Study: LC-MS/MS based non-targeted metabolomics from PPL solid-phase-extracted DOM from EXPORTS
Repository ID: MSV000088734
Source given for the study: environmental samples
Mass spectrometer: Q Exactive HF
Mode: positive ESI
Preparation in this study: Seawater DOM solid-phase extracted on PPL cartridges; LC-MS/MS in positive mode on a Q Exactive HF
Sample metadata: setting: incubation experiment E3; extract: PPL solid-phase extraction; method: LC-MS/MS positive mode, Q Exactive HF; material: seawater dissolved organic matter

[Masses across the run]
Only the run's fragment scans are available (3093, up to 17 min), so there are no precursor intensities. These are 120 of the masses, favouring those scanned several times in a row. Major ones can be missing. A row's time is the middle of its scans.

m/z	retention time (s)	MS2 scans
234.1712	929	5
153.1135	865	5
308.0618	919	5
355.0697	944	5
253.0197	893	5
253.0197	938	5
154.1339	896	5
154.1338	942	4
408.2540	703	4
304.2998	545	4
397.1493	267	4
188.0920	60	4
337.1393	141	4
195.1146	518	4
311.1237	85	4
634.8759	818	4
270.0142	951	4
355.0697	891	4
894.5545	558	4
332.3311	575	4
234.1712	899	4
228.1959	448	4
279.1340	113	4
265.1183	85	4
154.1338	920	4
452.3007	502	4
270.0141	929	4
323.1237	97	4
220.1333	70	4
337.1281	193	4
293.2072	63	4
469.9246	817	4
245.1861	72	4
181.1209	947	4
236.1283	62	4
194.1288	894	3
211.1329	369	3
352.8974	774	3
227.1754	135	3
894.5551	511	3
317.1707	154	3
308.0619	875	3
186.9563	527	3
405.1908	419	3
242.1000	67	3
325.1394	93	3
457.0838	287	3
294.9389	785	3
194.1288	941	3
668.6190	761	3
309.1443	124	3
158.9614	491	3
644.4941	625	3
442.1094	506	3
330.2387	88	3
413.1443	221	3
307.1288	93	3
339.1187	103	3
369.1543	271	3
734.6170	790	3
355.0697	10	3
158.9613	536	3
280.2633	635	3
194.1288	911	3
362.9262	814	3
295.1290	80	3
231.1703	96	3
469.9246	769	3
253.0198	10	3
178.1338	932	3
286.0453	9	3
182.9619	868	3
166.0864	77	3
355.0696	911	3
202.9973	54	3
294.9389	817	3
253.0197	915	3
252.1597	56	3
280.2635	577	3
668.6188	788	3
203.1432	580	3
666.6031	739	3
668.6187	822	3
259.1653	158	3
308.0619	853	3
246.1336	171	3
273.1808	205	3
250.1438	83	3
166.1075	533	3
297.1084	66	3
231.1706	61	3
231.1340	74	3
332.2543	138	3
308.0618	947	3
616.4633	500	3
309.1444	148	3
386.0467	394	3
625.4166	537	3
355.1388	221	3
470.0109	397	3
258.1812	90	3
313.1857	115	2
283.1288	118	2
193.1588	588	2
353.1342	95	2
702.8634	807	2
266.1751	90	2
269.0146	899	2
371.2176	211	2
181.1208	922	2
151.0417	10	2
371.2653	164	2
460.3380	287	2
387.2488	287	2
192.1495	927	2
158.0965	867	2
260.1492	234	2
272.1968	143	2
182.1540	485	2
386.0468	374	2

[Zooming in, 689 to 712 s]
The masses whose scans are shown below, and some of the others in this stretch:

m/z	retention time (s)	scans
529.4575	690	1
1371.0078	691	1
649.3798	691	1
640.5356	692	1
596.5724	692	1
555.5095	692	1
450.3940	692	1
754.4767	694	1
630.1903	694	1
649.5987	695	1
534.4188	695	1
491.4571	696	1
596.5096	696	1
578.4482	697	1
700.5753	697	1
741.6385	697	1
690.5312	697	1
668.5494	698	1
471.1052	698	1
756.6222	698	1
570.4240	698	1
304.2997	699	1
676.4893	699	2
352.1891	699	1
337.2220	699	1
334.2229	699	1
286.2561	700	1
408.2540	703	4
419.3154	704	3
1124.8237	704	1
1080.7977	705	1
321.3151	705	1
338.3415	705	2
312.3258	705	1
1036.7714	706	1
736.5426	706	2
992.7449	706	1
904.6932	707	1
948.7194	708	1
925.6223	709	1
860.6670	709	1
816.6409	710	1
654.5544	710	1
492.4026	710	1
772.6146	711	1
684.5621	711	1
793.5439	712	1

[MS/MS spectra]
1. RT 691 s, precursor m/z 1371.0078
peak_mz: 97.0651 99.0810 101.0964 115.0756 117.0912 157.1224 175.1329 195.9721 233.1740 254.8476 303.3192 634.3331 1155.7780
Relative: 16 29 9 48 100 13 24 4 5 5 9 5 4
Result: Tentatively CC(O)COC(C)COC(C)COC(C)COC(C)COC(C)COC(C)COC(C)COC(C)COC(C)COC(C)COC(C)COC(C)COC(C)COC(C)COC(C)COC(C)COC(C)COC(C)COC(C)COC(C)COC(C)COC(C)CO (C69H140O24, [M+NH4]+).
Peak formulas, by exact mass: m/z 97.0651 C6H9O+; m/z 99.0810 C6H11O+; m/z 101.0964 C6H13O+; m/z 115.0756 C6H11O2+; m/z 117.0912 C6H13O2+; m/z 157.1224 C9H17O2+; m/z 175.1329 C9H19O3+; m/z 195.9721 C3H2NO9+
Ranked candidates for C69H140O24 [M+NH4]+: CC(O)COC(C)COC(C)COC(C)COC(C)COC(C)COC(C)COC(C)COC(C)COC(C)COC(C)COC(C)COC(C)COC(C)COC(C)COC(C)COC(C)COC(C)COC(C)COC(C)COC(C)COC(C)COC(C)CO: 70%; not listed: 30%

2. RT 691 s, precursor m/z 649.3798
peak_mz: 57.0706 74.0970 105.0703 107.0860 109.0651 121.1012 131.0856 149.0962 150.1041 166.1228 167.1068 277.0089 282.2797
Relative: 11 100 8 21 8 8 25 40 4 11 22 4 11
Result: Fragments with one fitting formula: 166.1228 C10H16NO+, 149.0962 C10H13O+, 131.0856 C10H11+, 121.1012 C9H13+, 109.0651 C7H9O+, 107.0860 C8H11+, 105.0703 C8H9+, 74.0970 C4H12N+. Formula: undetermined. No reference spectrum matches.

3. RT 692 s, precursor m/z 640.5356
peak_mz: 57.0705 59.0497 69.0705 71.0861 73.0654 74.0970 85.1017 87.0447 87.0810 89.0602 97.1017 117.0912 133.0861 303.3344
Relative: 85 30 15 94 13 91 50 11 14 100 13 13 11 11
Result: Composition C34H74NO9+; not identified further.
Peak formulas, by exact mass: m/z 57.0705 C4H9+; m/z 59.0497 C3H7O+; m/z 69.0705 C5H9+; m/z 71.0861 C5H11+; m/z 73.0654 C4H9O+; m/z 85.1017 C6H13+; m/z 87.0447 C4H7O2+; m/z 87.0810 C5H11O+; m/z 97.1017 C7H13+; m/z 117.0912 C6H13O2+

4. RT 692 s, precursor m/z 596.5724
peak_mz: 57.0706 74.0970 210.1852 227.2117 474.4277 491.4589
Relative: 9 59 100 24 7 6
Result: Fragments with one fitting formula: 74.0970 C4H12N+. Ranked ion formulas (unconfirmed): C36H74N3O3+ 0.10. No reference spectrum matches.

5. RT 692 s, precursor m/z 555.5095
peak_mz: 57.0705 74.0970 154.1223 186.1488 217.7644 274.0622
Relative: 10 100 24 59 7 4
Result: Fragments with one fitting formula: 74.0970 C4H12N+, 57.0705 C4H9+. Formula: undetermined. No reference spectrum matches.

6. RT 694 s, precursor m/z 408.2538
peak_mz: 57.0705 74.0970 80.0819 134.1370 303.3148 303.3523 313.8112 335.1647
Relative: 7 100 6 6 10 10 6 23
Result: Ranked ion formulas (unconfirmed): C26H34NO3+ 0.53. Top candidate: [M+H]+ of C26H33NO3. If C26H34NO3+: assigned product ions: 335.1647 C22H23O3+, 74.0970 C4H12N+, 57.0705 C4H9+. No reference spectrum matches.

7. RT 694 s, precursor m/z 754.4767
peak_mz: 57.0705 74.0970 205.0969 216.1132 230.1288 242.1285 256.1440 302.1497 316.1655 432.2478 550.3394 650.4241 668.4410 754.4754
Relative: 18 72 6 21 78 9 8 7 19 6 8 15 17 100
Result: Fragments with one fitting formula: 74.0970 C4H12N+, 57.0705 C4H9+. Formula: undetermined. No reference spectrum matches.

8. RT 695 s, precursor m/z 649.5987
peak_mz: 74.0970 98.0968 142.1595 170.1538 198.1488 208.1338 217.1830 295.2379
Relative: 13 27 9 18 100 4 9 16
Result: Fragments with one fitting formula: 142.1595 C9H20N+, 98.0968 C6H12N+, 74.0970 C4H12N+. Ranked ion formulas (unconfirmed): C39H77N4O3+ 0.08. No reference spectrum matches.

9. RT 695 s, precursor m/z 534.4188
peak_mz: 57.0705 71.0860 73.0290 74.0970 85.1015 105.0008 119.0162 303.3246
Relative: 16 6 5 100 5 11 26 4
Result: Ranked ion formulas (unconfirmed): C29H60NO5S+ 0.59. If C29H60NO5S+: assigned product ions: 119.0162 C4H7O2S+, 105.0008 C3H5O2S+, 85.1015 C6H13+, 74.0970 C4H12N+, 73.0290 C3H5O2+, 71.0860 C5H11+, 57.0705 C4H9+. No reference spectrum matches.

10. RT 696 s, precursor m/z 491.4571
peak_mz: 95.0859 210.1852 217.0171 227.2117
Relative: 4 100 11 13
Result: Composition C31H59N2O2+; not identified further.
Peak formulas, by exact mass: m/z 95.0859 C7H11+; m/z 210.1852 C13H24NO+; m/z 227.2117 C13H27N2O+

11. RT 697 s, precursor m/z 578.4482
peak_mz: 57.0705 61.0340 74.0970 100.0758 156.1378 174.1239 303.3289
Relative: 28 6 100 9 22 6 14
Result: Fragments with one fitting formula: 174.1239 C7H16N3O2+, 100.0758 C5H10NO+, 74.0970 C4H12N+, 57.0705 C4H9+. Formula: undetermined. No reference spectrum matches.

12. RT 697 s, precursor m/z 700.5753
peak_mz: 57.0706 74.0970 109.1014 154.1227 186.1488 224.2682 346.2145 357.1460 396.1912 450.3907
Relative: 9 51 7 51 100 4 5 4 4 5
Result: Fragments with one fitting formula: 154.1227 C9H16NO+, 109.1014 C8H13+, 74.0970 C4H12N+. Formula: undetermined. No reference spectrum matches.

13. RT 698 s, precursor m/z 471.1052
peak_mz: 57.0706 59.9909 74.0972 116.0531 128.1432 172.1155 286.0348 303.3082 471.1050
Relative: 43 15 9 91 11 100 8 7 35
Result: Probably not a sample metabolite as such: aluminium adduct ion, AlC17H25O12Na+.

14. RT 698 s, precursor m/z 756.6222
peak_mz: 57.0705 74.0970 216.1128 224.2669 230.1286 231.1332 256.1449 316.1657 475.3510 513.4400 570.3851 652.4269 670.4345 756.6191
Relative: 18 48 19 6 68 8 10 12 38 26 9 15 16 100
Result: Fragments with one fitting formula: 74.0970 C4H12N+, 57.0705 C4H9+. Formula: undetermined. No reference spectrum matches.

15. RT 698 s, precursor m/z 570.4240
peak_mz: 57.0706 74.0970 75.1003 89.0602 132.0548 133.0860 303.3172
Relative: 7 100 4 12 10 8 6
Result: Fragments with one fitting formula: 133.0860 C6H13O3+, 89.0602 C4H9O2+, 74.0970 C4H12N+. Formula: undetermined. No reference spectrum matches.

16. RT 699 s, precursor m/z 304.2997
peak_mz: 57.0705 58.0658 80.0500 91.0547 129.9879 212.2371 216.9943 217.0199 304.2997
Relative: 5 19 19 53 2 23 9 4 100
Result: [M]+ of C21H38N; a weak lead is Benzododecinium, CCCCCCCCCCCC[N+](C)(C)Cc1ccccc1 or something close to it.
Peak formulas, by exact mass: m/z 57.0705 C4H9+; m/z 58.0658 C3H8N+; m/z 80.0500 C5H6N+; m/z 91.0547 C7H7+; m/z 212.2371 C14H30N+ (C7H8 lost); m/z 304.2997 precursor

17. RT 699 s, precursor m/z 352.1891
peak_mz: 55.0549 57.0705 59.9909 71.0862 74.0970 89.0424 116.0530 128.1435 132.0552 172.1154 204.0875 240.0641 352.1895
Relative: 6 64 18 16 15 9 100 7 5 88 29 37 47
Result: Fragments with one fitting formula: 128.1435 C8H18N+, 74.0970 C4H12N+, 71.0862 C5H11+, 57.0705 C4H9+. Formula: undetermined. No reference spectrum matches.

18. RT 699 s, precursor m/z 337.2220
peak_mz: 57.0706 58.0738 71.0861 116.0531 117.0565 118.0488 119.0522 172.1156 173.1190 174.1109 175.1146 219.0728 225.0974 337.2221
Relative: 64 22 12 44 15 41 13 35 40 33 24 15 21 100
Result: Tentative composition C16H33O7+. Some main peaks are unassigned, so the spectrum may be mixed.

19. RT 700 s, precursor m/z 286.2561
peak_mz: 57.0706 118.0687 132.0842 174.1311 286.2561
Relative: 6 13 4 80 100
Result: Composition C17H36NS+; not identified further.
Peak formulas, by exact mass: m/z 57.0706 C4H9+; m/z 118.0687 C5H12NS+; m/z 132.0842 C6H14NS+; m/z 174.1311 C9H20NS+; m/z 286.2561 precursor

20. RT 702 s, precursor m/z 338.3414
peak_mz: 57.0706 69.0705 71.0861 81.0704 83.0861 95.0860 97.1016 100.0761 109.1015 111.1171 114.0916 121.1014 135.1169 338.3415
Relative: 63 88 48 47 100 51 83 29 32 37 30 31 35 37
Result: Likely formula C22H43NO ([M+H]+, ion C22H44NO+).
Peak formulas, by exact mass: m/z 57.0706 C4H9+; m/z 69.0705 C5H9+; m/z 71.0861 C5H11+; m/z 81.0704 C6H9+; m/z 83.0861 C6H11+; m/z 95.0860 C7H11+; m/z 97.1016 C7H13+; m/z 100.0761 C5H10NO+; m/z 109.1015 C8H13+; m/z 111.1171 C8H15+; m/z 114.0916 C6H12NO+; m/z 121.1014 C9H13+; m/z 135.1169 C10H15+; m/z 338.3415 precursor

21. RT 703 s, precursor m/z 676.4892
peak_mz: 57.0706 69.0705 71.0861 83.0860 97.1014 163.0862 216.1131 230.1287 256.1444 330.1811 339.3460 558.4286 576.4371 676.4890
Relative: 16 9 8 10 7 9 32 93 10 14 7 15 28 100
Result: Fragments with one fitting formula: 97.1014 C7H13+, 83.0860 C6H11+, 71.0861 C5H11+, 69.0705 C5H9+. Ranked ion formulas (unconfirmed): C34H72NNaO8P+ 0.23. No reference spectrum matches.

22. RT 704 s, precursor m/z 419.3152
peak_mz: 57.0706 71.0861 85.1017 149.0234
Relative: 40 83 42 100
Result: Likely formula C26H42O4 ([M+H]+, ion C26H43O4+). Class: Benzene and substituted derivatives.
Peak formulas, by exact mass: m/z 57.0706 C4H9+; m/z 71.0861 C5H11+; m/z 85.1017 C6H13+; m/z 149.0234 C8H5O3+

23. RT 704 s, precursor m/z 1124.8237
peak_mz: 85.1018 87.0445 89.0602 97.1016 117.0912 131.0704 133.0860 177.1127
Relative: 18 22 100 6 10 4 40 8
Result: [M+NH4]+ of C56H114O20; a weak lead is CCCCCCCCCCCCCCCCCCOCCOCCOCCOCCOCCOCCOCCOCCOCCOCCOCCOCCOCCOCCOCCOCCOCCOCCOCCO or something close to it.
Peak formulas, by exact mass: m/z 85.1018 C6H13+; m/z 87.0445 C4H7O2+; m/z 89.0602 C4H9O2+; m/z 97.1016 C7H13+; m/z 117.0912 C6H13O2+; m/z 131.0704 C6H11O3+; m/z 133.0860 C6H13O3+; m/z 177.1127 C8H17O4+
Ranked candidates for C56H114O20 [M+NH4]+: CCCCCCCCCCCCCCCCCCOCCOCCOCCOCCOCCOCCOCCOCCOCCOCCOCCOCCOCCOCCOCCOCCOCCOCCOCCO: 41%; not listed: 59%

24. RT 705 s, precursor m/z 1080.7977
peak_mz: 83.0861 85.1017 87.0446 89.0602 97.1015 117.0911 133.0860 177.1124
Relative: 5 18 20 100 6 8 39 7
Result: Likely formula C54H110O19 ([M+NH4]+, ion C54H114NO19+).
Peak formulas, by exact mass: m/z 83.0861 C6H11+; m/z 85.1017 C6H13+; m/z 87.0446 C4H7O2+; m/z 89.0602 C4H9O2+; m/z 97.1015 C7H13+; m/z 117.0911 C6H13O2+; m/z 133.0860 C6H13O3+; m/z 177.1124 C8H17O4+
Ranked candidates for C54H110O19 [M+NH4]+: CCCCCCCCCCCCCCCCCCOCCOCCOCCOCCOCCOCCOCCOCCOCCOCCOCCOCCOCCOCCOCCOCCOCCOCCO: 48%; not listed: 52%

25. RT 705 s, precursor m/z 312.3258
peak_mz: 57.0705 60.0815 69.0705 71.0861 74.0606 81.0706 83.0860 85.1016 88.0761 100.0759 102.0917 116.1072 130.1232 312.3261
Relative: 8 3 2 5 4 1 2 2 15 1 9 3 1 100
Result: [M+H]+ of C20H41NO; a weak lead is Icosanamide, CCCCCCCCCCCCCCCCCCCC(N)=O or something close to it.
Peak formulas, by exact mass: m/z 57.0705 C4H9+; m/z 60.0815 C3H10N+; m/z 69.0705 C5H9+; m/z 71.0861 C5H11+; m/z 74.0606 C3H8NO+; m/z 81.0706 C6H9+; m/z 83.0860 C6H11+; m/z 85.1016 C6H13+; m/z 88.0761 C4H10NO+; m/z 100.0759 C5H10NO+; m/z 102.0917 C5H12NO+; m/z 116.1072 C6H14NO+; m/z 130.1232 C7H16NO+; m/z 312.3261 precursor
Ranked candidates for C20H41NO [M+H]+: Icosanamide, CCCCCCCCCCCCCCCCCCCC(N)=O: 35%; not listed: 65%

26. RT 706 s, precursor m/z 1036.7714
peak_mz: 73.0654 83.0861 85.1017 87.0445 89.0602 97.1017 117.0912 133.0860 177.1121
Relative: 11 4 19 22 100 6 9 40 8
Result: Likely formula C52H106O18 ([M+NH4]+, ion C52H110NO18+).
Peak formulas, by exact mass: m/z 73.0654 C4H9O+; m/z 83.0861 C6H11+; m/z 85.1017 C6H13+; m/z 87.0445 C4H7O2+; m/z 89.0602 C4H9O2+; m/z 97.1017 C7H13+; m/z 117.0912 C6H13O2+; m/z 133.0860 C6H13O3+; m/z 177.1121 C8H17O4+
Ranked candidates for C52H106O18 [M+NH4]+: CCCCCCCCCCCCCCCCCCOCCOCCOCCOCCOCCOCCOCCOCCOCCOCCOCCOCCOCCOCCOCCOCCOCCO: 48%; not listed: 52%

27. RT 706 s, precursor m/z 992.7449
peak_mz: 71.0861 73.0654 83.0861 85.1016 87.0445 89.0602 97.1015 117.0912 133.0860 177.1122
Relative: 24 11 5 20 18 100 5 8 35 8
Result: [M+NH4]+ of C50H102O17; a weak lead is CCCCCCCCCCCCCCCCCCOCCOCCOCCOCCOCCOCCOCCOCCOCCOCCOCCOCCOCCOCCOCCOCCO or something close to it.
Peak formulas, by exact mass: m/z 71.0861 C5H11+; m/z 73.0654 C4H9O+; m/z 83.0861 C6H11+; m/z 85.1016 C6H13+; m/z 87.0445 C4H7O2+; m/z 89.0602 C4H9O2+; m/z 97.1015 C7H13+; m/z 117.0912 C6H13O2+; m/z 133.0860 C6H13O3+; m/z 177.1122 C8H17O4+

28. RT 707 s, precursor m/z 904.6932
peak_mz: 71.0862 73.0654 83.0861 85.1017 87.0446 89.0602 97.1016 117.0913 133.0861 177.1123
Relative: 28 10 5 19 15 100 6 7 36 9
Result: Likely formula C46H94O15 ([M+NH4]+, ion C46H98NO15+).
Peak formulas, by exact mass: m/z 71.0862 C5H11+; m/z 73.0654 C4H9O+; m/z 83.0861 C6H11+; m/z 85.1017 C6H13+; m/z 87.0446 C4H7O2+; m/z 89.0602 C4H9O2+; m/z 97.1016 C7H13+; m/z 117.0913 C6H13O2+; m/z 133.0861 C6H13O3+; m/z 177.1123 C8H17O4+
Ranked candidates for C46H94O15 [M+NH4]+: CCCCCCCCCCCCCCCCCCOCCOCCOCCOCCOCCOCCOCCOCCOCCOCCOCCOCCOCCOCCO: 49%; not listed: 51%

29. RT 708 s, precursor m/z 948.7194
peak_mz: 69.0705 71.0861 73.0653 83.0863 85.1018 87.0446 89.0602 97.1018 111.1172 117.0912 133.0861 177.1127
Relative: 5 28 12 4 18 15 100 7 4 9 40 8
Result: Likely formula C48H98O16 ([M+NH4]+, ion C48H102NO16+).
Peak formulas, by exact mass: m/z 69.0705 C5H9+; m/z 71.0861 C5H11+; m/z 73.0653 C4H9O+; m/z 83.0863 C6H11+; m/z 85.1018 C6H13+; m/z 87.0446 C4H7O2+; m/z 89.0602 C4H9O2+; m/z 97.1018 C7H13+; m/z 111.1172 C8H15+; m/z 117.0912 C6H13O2+; m/z 133.0861 C6H13O3+; m/z 177.1127 C8H17O4+
Ranked candidates for C48H98O16 [M+NH4]+: CCCCCCCCCCCCCCCCCCOCCOCCOCCOCCOCCOCCOCCOCCOCCOCCOCCOCCOCCOCCOCCO: 48%; not listed: 52%

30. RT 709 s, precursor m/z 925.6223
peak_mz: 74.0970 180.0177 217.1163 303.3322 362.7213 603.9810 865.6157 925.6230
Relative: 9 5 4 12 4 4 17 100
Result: Appears at about the same time as scan 28, and together they fit one molecule, C46H94O15, as [M+NH4]+ there and [M+K]+ here. So this ion is probably C46H94KO15+.

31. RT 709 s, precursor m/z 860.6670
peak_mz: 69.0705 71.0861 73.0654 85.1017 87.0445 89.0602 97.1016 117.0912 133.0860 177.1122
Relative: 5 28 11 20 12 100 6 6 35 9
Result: [M+NH4]+ of C44H90O14; a weak lead is CCCCCCCCCCCCCCCCCCOCCOCCOCCOCCOCCOCCOCCOCCOCCOCCOCCOCCOCCO or something close to it.
Peak formulas, by exact mass: m/z 69.0705 C5H9+; m/z 71.0861 C5H11+; m/z 73.0654 C4H9O+; m/z 85.1017 C6H13+; m/z 87.0445 C4H7O2+; m/z 89.0602 C4H9O2+; m/z 97.1016 C7H13+; m/z 117.0912 C6H13O2+; m/z 133.0860 C6H13O3+; m/z 177.1122 C8H17O4+

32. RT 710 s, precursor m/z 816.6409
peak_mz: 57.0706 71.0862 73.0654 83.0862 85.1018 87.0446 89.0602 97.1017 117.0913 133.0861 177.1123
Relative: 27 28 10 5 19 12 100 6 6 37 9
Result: Likely formula C42H86O13 ([M+NH4]+, ion C42H90NO13+).
Peak formulas, by exact mass: m/z 57.0706 C4H9+; m/z 71.0862 C5H11+; m/z 73.0654 C4H9O+; m/z 83.0862 C6H11+; m/z 85.1018 C6H13+; m/z 87.0446 C4H7O2+; m/z 89.0602 C4H9O2+; m/z 97.1017 C7H13+; m/z 117.0913 C6H13O2+; m/z 133.0861 C6H13O3+; m/z 177.1123 C8H17O4+
Ranked candidates for C42H86O13 [M+NH4]+: CCCCCCCCCCCCCCCCCCOCCOCCOCCOCCOCCOCCOCCOCCOCCOCCOCCOCCO: 49%; not listed: 51%

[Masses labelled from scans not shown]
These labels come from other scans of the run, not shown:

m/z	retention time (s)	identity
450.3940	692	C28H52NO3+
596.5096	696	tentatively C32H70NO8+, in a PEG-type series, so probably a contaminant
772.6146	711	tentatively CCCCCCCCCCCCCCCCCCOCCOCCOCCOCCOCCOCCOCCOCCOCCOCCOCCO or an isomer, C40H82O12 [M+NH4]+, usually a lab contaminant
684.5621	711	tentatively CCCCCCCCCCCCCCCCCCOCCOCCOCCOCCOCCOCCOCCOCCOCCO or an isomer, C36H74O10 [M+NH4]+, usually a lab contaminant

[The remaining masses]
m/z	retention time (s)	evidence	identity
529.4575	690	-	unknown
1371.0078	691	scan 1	tentatively CC(O)COC(C)COC(C)COC(C)COC(C)COC(C)COC(C)COC(C)COC(C)COC(C)COC(C)COC(C)COC(C)COC(C)COC(C)COC(C)COC(C)COC(C)COC(C)COC(C)COC(C)COC(C)COC(C)CO, C69H140O24 [M+NH4]+, usually a lab contaminant
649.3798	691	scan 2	unknown
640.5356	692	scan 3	C34H74NO9+, in a PEG-type series, so probably a contaminant
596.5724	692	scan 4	unknown
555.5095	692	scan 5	unknown
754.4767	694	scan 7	unknown
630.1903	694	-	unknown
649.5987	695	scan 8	unknown
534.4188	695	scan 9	unknown
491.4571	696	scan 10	C31H59N2O2+
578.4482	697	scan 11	unknown
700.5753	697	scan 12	unknown
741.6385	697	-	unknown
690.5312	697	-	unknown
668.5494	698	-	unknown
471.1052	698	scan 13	probably an aluminium adduct ion
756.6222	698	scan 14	unknown
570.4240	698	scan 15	unknown
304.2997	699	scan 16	tentatively Benzododecinium or an isomer, C21H38N [M]+, usually a lab contaminant
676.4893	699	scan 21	unknown
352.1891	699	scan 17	unknown
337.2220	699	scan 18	tentatively C16H33O7+ (the spectrum may be mixed)
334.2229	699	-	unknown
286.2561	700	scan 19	C17H36NS+
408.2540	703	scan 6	unknown
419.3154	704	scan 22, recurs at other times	probably C26H42O4 [M+H]+ (perhaps background, or a peak's tail)
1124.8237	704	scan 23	tentatively CCCCCCCCCCCCCCCCCCOCCOCCOCCOCCOCCOCCOCCOCCOCCOCCOCCOCCOCCOCCOCCOCCOCCOCCOCCO or an isomer, C56H114O20 [M+NH4]+, usually a lab contaminant
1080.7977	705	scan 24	probably C54H110O19 [M+NH4]+
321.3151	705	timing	probably [M+H-NH3]+ of the molecule that gives 338.3415 (C22H43NO)
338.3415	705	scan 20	probably C22H43NO [M+H]+
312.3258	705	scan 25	tentatively Icosanamide or an isomer, C20H41NO [M+H]+
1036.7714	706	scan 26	probably C52H106O18 [M+NH4]+
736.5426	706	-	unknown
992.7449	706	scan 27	tentatively CCCCCCCCCCCCCCCCCCOCCOCCOCCOCCOCCOCCOCCOCCOCCOCCOCCOCCOCCOCCOCCOCCO or an isomer, C50H102O17 [M+NH4]+, usually a lab contaminant
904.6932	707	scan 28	probably C46H94O15 [M+NH4]+
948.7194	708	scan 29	probably C48H98O16 [M+NH4]+
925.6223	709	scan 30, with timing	probably [M+K]+ of the molecule that gives 904.6932 (C46H94O15)
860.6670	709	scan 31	tentatively CCCCCCCCCCCCCCCCCCOCCOCCOCCOCCOCCOCCOCCOCCOCCOCCOCCOCCOCCO or an isomer, C44H90O14 [M+NH4]+, usually a lab contaminant
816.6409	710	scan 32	probably C42H86O13 [M+NH4]+
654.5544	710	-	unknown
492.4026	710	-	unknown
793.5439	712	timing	probably [M+K]+ of the molecule that gives 772.6146 (C40H82O12), usually a lab contaminant

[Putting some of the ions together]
- At 705 s, 2 masses probably come from one molecule, C22H43NO: 338.3415 [M+H]+ and 321.3151 [M+H-NH3]+.
- At 707 s, 2 masses probably come from one molecule, C46H94O15: 904.6932 [M+NH4]+ and 925.6223 [M+K]+.
- At 711 s, 2 masses probably come from one molecule, tentatively CCCCCCCCCCCCCCCCCCOCCOCCOCCOCCOCCOCCOCCOCCOCCOCCOCCO or an isomer (C40H82O12), usually a lab contaminant: 772.6146 [M+NH4]+ and 793.5439 [M+K]+.